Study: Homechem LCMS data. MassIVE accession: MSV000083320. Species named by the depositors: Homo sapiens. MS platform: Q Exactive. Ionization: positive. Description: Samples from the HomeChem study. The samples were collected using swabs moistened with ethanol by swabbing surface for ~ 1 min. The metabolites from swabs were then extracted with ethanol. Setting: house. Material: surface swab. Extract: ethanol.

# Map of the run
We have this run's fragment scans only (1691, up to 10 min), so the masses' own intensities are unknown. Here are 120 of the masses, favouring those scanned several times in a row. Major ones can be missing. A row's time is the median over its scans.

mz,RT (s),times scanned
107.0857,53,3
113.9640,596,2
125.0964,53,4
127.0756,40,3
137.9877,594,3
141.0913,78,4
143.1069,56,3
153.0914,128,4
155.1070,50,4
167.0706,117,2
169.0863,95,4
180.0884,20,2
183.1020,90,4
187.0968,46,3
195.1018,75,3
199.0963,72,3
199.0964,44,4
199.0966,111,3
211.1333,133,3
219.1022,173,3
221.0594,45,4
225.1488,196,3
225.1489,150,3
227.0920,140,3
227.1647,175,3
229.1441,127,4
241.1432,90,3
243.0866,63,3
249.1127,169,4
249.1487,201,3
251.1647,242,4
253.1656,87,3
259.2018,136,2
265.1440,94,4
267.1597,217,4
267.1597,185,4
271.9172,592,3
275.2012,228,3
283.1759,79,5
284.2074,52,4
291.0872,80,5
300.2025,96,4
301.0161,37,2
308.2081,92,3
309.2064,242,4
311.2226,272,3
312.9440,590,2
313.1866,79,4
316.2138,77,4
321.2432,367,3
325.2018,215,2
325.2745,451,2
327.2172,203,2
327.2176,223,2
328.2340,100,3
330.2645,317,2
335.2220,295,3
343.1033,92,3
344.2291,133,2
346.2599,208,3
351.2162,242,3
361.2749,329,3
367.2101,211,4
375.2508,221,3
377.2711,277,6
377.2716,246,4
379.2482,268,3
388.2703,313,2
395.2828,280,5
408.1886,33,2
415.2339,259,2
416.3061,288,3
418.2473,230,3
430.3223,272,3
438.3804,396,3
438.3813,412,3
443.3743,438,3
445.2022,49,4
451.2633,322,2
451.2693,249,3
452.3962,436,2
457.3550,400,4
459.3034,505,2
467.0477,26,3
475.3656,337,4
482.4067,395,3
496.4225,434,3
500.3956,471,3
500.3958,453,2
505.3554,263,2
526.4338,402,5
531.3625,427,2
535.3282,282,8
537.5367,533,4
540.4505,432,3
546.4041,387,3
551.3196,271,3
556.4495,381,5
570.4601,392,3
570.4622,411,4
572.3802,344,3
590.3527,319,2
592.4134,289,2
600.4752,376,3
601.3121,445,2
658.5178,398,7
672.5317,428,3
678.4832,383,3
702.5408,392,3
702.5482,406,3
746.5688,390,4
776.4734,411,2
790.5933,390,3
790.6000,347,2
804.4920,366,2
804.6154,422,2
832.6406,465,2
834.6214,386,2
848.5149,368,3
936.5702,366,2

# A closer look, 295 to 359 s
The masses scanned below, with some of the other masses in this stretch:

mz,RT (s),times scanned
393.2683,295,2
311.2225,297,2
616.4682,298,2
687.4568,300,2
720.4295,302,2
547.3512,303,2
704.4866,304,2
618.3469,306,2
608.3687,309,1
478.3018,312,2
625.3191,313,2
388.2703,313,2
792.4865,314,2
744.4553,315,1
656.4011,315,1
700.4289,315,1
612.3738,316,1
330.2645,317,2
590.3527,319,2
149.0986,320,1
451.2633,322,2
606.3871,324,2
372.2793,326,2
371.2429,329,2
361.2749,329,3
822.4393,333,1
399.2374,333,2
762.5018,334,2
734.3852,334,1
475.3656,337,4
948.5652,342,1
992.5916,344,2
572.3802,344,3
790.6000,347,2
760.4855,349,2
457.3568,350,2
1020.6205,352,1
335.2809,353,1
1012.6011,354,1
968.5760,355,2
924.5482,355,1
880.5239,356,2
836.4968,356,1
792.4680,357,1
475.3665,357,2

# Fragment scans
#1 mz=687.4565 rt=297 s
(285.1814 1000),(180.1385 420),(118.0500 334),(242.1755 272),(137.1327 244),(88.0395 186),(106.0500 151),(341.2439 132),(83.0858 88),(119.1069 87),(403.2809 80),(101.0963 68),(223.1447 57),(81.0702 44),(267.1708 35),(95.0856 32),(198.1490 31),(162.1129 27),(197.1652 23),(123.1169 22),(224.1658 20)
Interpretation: Ion C34H63N4O10+, likely [M+H]+ of C34H62N4O10; structure open.
Peak formulas, by exact mass:
- m/z 81.0702 C6H9+
- m/z 83.0858 C6H11+
- m/z 88.0395 C3H6NO2+
- m/z 101.0963 C6H13O+
- m/z 106.0500 C3H8NO3+
- m/z 118.0500 C4H8NO3+
- m/z 119.1069 C6H15O2+
- m/z 137.1327 C10H17+
- m/z 180.1385 C11H18NO+
- m/z 223.1447 C12H19N2O2+
- m/z 242.1755 C13H24NO3+
- m/z 285.1814 C14H25N2O4+
- m/z 341.2439 C18H33N2O4+
- m/z 403.2809 C20H39N2O6+
Chance of each structure for C34H62N4O10 [M+H]+:
- CC1(C)CC(NC(=O)OCCCCCCOC(=O)NC2CC(C)(C)CC(C)(CNC(=O)OCCO)C2)CC(C)(CNC(=O)OCCO)C1 (in silico), p=15%
- CC1(C)CC(NC(=O)OCCO)CC(C)(CNC(=O)OCCCCCCOC(=O)NCC2(C)CC(NC(=O)OCCO)CC(C)(C)C2)C1 (in silico), p=3%
- none of these, p=82%

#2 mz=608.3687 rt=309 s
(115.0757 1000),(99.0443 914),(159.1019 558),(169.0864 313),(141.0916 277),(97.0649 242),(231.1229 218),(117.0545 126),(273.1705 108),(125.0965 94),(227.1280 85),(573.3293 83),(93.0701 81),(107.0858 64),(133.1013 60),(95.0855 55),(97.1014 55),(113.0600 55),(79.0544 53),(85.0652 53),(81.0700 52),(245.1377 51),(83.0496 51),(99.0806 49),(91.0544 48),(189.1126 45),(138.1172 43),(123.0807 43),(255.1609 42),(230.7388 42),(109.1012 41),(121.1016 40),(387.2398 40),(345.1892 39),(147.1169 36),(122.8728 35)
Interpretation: Ion C29H54NO12+, likely [M+NH4]+ of C29H50O12; structure open.
Peak formulas, by exact mass:
- m/z 79.0544 C6H7+
- m/z 81.0700 C6H9+
- m/z 83.0496 C5H7O+
- m/z 85.0652 C5H9O+
- m/z 91.0544 C7H7+
- m/z 93.0701 C7H9+
- m/z 95.0855 C7H11+
- m/z 97.0649 C6H9O+
- m/z 97.1014 C7H13+
- m/z 99.0443 C5H7O2+
- m/z 99.0806 C6H11O+
- m/z 107.0858 C8H11+
- m/z 109.1012 C8H13+
- m/z 113.0600 C6H9O2+
- m/z 115.0757 C6H11O2+
- m/z 117.0545 C5H9O3+
- m/z 123.0807 C8H11O+
- m/z 133.1013 C10H13+
- m/z 141.0916 C8H13O2+
- m/z 159.1019 C8H15O3+
- m/z 169.0864 C9H13O3+
- m/z 189.1126 C9H17O4+
- m/z 227.1280 C12H19O4+
- m/z 231.1229 C11H19O5+
- m/z 273.1705 C14H25O5+
- m/z 573.3293 C29H49O11+

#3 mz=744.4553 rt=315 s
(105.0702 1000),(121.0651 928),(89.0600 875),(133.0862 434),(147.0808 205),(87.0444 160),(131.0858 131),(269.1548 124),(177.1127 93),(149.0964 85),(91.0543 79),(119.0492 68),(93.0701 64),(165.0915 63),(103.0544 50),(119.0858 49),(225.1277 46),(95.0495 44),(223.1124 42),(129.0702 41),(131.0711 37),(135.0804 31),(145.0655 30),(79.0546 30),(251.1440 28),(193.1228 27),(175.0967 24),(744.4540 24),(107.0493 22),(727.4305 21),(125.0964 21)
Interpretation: Ion C38H66NO13+, likely [M+NH4]+ of C38H62O13; structure open.
Peak formulas, by exact mass:
- m/z 87.0444 C4H7O2+
- m/z 89.0600 C4H9O2+
- m/z 91.0543 C7H7+
- m/z 93.0701 C7H9+
- m/z 95.0495 C6H7O+
- m/z 103.0544 C8H7+
- m/z 105.0702 C8H9+
- m/z 119.0492 C8H7O+
- m/z 119.0858 C9H11+
- m/z 121.0651 C8H9O+
- m/z 129.0702 C10H9+
- m/z 131.0858 C10H11+
- m/z 133.0862 C6H13O3+
- m/z 147.0808 C10H11O+
- m/z 149.0964 C10H13O+
- m/z 165.0915 C10H13O2+
- m/z 177.1127 C8H17O4+
- m/z 223.1124 C16H15O+
- m/z 225.1277 C16H17O+
- m/z 269.1548 C18H21O2+
- m/z 744.4540 C38H66NO13+ (precursor)

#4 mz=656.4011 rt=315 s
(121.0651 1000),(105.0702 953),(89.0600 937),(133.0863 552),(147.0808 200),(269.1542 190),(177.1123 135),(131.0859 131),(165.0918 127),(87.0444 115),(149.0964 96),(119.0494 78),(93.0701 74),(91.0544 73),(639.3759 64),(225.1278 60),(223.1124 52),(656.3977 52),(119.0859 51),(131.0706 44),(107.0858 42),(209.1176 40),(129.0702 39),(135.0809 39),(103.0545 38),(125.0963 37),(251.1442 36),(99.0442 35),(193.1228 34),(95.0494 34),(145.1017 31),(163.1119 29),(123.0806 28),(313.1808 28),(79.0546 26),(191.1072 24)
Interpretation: Ion C34H58NO11+, likely [M+NH4]+ of C34H54O11; structure open.
Peak formulas, by exact mass:
- m/z 87.0444 C4H7O2+
- m/z 89.0600 C4H9O2+
- m/z 91.0544 C7H7+
- m/z 93.0701 C7H9+
- m/z 105.0702 C8H9+
- m/z 107.0858 C8H11+
- m/z 119.0494 C8H7O+
- m/z 119.0859 C9H11+
- m/z 121.0651 C8H9O+
- m/z 131.0706 C6H11O3+
- m/z 131.0859 C10H11+
- m/z 133.0863 C6H13O3+
- m/z 147.0808 C10H11O+
- m/z 149.0964 C10H13O+
- m/z 165.0918 C10H13O2+
- m/z 177.1123 C8H17O4+
- m/z 209.1176 C12H17O3+
- m/z 223.1124 C16H15O+
- m/z 225.1278 C16H17O+
- m/z 269.1542 C18H21O2+
- m/z 639.3759 C34H55O11+
- m/z 656.3977 C34H58NO11+ (precursor)
Chance of each structure for C34H54O11 [M+NH4]+:
- CC(c1ccccc1)c1ccc(OCCOCCOCCOCCOCCOCCOCCOCCOCCOCCO)cc1 (in silico), p=8%
- CC(c1ccccc1)c1ccccc1OCCOCCOCCOCCOCCOCCOCCOCCOCCOCCO (in silico), p=3%
- none of these, p=89%

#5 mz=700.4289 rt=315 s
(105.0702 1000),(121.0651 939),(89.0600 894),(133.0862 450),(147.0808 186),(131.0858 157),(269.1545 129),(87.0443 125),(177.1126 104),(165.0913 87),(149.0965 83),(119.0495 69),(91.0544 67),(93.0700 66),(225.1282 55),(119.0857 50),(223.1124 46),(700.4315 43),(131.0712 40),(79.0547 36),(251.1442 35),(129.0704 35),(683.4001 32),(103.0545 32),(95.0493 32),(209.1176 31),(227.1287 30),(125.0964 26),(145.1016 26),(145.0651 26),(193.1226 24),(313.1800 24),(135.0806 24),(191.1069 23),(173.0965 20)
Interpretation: Ion C36H62NO12+, likely [M+NH4]+ of C36H58O12; structure open.
Peak formulas, by exact mass:
- m/z 87.0443 C4H7O2+
- m/z 89.0600 C4H9O2+
- m/z 91.0544 C7H7+
- m/z 93.0700 C7H9+
- m/z 105.0702 C8H9+
- m/z 119.0495 C8H7O+
- m/z 119.0857 C9H11+
- m/z 121.0651 C8H9O+
- m/z 131.0712 C6H11O3+
- m/z 131.0858 C10H11+
- m/z 133.0862 C6H13O3+
- m/z 147.0808 C10H11O+
- m/z 149.0965 C10H13O+
- m/z 165.0913 C10H13O2+
- m/z 177.1126 C8H17O4+
- m/z 223.1124 C16H15O+
- m/z 225.1282 C16H17O+
- m/z 269.1545 C18H21O2+
- m/z 700.4315 C36H62NO12+ (precursor)

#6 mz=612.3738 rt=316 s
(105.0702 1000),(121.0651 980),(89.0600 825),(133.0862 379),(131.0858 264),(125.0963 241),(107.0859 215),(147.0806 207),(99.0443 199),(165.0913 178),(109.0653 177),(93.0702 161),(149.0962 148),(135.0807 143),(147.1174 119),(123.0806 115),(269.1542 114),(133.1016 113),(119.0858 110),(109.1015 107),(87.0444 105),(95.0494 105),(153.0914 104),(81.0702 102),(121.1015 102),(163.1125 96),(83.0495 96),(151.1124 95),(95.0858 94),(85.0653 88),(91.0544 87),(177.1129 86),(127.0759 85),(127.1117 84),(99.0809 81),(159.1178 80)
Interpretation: By mass alone: 163.1125 C11H15O+, 159.1178 C12H15+, 151.1124 C10H15O+, 149.0962 C10H13O+, 147.1174 C11H15+, 135.0807 C9H11O+, 133.1016 C10H13+, 133.0862 C6H13O3+, 131.0858 C10H11+, 127.1117 C8H15O+, 127.0759 C7H11O2+, 123.0806 C8H11O+, 121.1015 C9H13+, 121.0651 C8H9O+, 119.0858 C9H11+, 109.1015 C8H13+, 109.0653 C7H9O+, 107.0859 C8H11+, 105.0702 C8H9+, 99.0809 C6H11O+, 99.0443 C5H7O2+, 95.0858 C7H11+, 95.0494 C6H7O+, 93.0702 C7H9+, 91.0544 C7H7+, 89.0600 C4H9O2+, 87.0444 C4H7O2+, 85.0653 C5H9O+, 83.0495 C5H7O+, 81.0702 C6H9+. Formula candidates: C32H54NO10+ 0.24. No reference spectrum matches.

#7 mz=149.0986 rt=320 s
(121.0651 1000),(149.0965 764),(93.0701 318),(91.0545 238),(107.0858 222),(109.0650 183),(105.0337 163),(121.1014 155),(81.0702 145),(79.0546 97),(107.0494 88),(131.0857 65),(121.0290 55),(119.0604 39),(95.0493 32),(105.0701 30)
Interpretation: Ion C10H13O+, likely [M+H]+ of C10H12O; structure open.
Peak formulas, by exact mass:
- m/z 79.0546 C6H7+
- m/z 81.0702 C6H9+
- m/z 91.0545 C7H7+
- m/z 93.0701 C7H9+
- m/z 105.0337 C7H5O+
- m/z 107.0494 C7H7O+
- m/z 107.0858 C8H11+
- m/z 109.0650 C7H9O+
- m/z 121.0651 C8H9O+
- m/z 121.1014 C9H13+
- m/z 131.0857 C10H11+
- m/z 149.0965 C10H13O+ (precursor)

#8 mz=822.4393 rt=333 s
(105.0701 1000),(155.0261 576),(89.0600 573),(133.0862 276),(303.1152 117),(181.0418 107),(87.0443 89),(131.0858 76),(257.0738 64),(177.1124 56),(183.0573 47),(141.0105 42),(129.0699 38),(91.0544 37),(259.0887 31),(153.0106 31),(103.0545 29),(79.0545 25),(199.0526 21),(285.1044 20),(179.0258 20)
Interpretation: By mass alone: 133.0862 C6H13O3+, 131.0858 C10H11+, 105.0701 C8H9+, 89.0600 C4H9O2+, 87.0443 C4H7O2+. Formula: undetermined. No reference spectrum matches.

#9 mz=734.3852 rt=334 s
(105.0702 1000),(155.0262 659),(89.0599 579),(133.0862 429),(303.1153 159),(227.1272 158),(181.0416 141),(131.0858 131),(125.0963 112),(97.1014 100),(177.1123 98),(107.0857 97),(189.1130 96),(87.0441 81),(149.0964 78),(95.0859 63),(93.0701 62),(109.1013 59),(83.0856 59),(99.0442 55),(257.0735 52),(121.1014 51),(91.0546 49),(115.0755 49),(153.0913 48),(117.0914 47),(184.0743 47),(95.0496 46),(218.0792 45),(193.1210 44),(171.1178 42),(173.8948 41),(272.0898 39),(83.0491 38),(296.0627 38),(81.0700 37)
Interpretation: By mass alone: 149.0964 C10H13O+, 133.0862 C6H13O3+, 131.0858 C10H11+, 121.1014 C9H13+, 109.1013 C8H13+, 107.0857 C8H11+, 105.0702 C8H9+, 99.0442 C5H7O2+, 97.1014 C7H13+, 95.0859 C7H11+, 93.0701 C7H9+, 89.0599 C4H9O2+, 87.0441 C4H7O2+, 83.0856 C6H11+. Formula: undetermined. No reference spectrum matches.

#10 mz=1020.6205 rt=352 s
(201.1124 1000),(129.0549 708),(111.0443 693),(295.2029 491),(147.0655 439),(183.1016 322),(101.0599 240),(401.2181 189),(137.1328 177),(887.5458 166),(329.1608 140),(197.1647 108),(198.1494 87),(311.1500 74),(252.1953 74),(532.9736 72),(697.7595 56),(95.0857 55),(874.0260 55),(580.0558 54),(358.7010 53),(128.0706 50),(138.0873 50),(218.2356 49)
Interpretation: By mass alone: 147.0655 C6H11O4+, 137.1328 C10H17+, 129.0549 C6H9O3+, 128.0706 C6H10NO2+, 111.0443 C6H7O2+, 101.0599 C5H9O2+, 95.0857 C7H11+. Formula: undetermined. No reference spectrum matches.

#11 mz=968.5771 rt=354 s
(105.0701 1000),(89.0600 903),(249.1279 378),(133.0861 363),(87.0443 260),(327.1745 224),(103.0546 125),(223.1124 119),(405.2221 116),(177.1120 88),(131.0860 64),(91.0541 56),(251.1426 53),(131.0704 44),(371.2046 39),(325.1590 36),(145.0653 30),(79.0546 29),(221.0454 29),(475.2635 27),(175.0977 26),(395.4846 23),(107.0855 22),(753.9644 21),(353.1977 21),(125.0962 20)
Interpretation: By mass alone: 133.0861 C6H13O3+, 131.0860 C10H11+, 105.0701 C8H9+, 103.0546 C8H7+, 91.0541 C7H7+, 89.0600 C4H9O2+, 87.0443 C4H7O2+. Formula: undetermined. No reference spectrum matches.

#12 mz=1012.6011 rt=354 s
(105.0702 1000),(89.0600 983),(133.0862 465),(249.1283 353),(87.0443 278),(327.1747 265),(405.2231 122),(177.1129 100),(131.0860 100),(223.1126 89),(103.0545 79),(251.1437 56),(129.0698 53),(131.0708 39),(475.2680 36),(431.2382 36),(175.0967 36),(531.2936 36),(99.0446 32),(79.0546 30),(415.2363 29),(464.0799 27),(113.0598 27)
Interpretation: By mass alone: 133.0862 C6H13O3+, 131.0860 C10H11+, 129.0698 C10H9+, 105.0702 C8H9+, 103.0545 C8H7+, 89.0600 C4H9O2+, 87.0443 C4H7O2+. Formula: undetermined. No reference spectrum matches.

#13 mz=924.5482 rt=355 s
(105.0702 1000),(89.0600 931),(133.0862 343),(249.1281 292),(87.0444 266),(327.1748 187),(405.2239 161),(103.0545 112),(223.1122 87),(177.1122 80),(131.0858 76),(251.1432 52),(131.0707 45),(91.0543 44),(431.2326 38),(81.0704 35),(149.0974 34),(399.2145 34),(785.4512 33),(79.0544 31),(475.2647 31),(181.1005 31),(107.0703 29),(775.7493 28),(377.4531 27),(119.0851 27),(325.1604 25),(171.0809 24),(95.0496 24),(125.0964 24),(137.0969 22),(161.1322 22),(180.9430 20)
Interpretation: By mass alone: 133.0862 C6H13O3+, 131.0858 C10H11+, 105.0702 C8H9+, 103.0545 C8H7+, 89.0600 C4H9O2+, 87.0444 C4H7O2+. Formula: undetermined. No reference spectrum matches.

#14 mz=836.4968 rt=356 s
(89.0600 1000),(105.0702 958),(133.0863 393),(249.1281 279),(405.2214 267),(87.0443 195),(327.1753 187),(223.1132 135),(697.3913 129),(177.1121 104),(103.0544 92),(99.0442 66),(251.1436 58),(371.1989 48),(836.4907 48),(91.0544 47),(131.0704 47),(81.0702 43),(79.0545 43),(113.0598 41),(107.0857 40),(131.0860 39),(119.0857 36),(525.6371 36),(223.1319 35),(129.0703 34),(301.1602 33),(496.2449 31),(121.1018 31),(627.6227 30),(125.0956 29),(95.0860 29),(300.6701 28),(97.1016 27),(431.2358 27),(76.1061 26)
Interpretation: By mass alone: 133.0863 C6H13O3+, 105.0702 C8H9+, 103.0544 C8H7+, 99.0442 C5H7O2+, 89.0600 C4H9O2+, 87.0443 C4H7O2+. Formula: undetermined. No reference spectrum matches.

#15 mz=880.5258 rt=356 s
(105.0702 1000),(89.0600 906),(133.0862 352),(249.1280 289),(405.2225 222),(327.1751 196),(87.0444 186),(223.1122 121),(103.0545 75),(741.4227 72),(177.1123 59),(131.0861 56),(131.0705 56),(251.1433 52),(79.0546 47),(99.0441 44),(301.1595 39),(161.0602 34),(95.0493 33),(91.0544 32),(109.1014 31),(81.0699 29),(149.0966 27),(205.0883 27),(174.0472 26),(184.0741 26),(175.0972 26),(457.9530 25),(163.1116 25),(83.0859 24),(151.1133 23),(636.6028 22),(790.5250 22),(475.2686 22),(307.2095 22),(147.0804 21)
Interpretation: By mass alone: 133.0862 C6H13O3+, 131.0861 C10H11+, 131.0705 C6H11O3+, 105.0702 C8H9+, 103.0545 C8H7+, 89.0600 C4H9O2+, 87.0444 C4H7O2+. Formula: undetermined. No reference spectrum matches.

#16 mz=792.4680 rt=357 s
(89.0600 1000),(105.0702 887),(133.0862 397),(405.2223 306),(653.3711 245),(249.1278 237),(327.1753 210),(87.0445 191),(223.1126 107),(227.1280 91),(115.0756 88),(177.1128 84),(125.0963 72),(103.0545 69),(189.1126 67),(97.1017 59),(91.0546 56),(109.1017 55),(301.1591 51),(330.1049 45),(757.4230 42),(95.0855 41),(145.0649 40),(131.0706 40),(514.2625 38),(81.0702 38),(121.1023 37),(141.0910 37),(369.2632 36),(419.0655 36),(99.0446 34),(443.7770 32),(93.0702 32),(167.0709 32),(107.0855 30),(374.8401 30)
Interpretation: By mass alone: 133.0862 C6H13O3+, 115.0756 C6H11O2+, 109.1017 C8H13+, 105.0702 C8H9+, 103.0545 C8H7+, 97.1017 C7H13+, 91.0546 C7H7+, 89.0600 C4H9O2+, 87.0445 C4H7O2+. Formula: undetermined. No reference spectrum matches.

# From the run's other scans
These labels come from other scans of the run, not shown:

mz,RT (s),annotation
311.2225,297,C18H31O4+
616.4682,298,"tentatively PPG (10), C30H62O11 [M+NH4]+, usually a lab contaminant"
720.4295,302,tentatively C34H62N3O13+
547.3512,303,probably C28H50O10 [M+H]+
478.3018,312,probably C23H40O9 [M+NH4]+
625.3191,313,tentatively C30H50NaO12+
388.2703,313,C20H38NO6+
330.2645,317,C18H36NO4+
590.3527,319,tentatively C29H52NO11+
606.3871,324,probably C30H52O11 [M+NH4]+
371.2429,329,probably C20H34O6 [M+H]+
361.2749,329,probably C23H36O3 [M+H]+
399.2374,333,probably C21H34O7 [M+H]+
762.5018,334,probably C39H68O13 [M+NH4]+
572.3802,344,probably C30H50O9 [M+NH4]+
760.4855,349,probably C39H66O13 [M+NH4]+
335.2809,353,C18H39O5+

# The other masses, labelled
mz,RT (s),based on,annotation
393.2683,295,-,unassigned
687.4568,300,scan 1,probably C34H62N4O10 [M+H]+
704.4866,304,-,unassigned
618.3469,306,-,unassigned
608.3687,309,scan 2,probably C29H50O12 [M+NH4]+
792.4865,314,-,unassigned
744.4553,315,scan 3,"probably C38H62O13 [M+NH4]+, in a PEG-type series, so probably a contaminant"
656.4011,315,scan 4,"probably C34H54O11 [M+NH4]+, in a PEG-type series, so probably a contaminant"
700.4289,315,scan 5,"probably C36H58O12 [M+NH4]+, in a PEG-type series, so probably a contaminant"
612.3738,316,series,"likely a PEG-type polymer or detergent, in a series with steps of C2H4O"
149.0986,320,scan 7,probably C10H12O [M+H]+
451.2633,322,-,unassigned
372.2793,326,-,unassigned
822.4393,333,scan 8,unassigned
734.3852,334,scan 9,unassigned
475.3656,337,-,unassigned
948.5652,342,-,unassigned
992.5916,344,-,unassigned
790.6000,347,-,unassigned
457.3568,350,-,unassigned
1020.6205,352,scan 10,unassigned
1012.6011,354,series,"likely a PEG-type polymer or detergent, in a series with steps of C2H4O"
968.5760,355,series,"likely a PEG-type polymer or detergent, in a series with steps of C2H4O"
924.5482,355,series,"likely a PEG-type polymer or detergent, in a series with steps of C2H4O"
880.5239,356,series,"likely a PEG-type polymer or detergent, in a series with steps of C2H4O"
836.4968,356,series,"likely a PEG-type polymer or detergent, in a series with steps of C2H4O"
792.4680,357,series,"likely a PEG-type polymer or detergent, in a series with steps of C2H4O"
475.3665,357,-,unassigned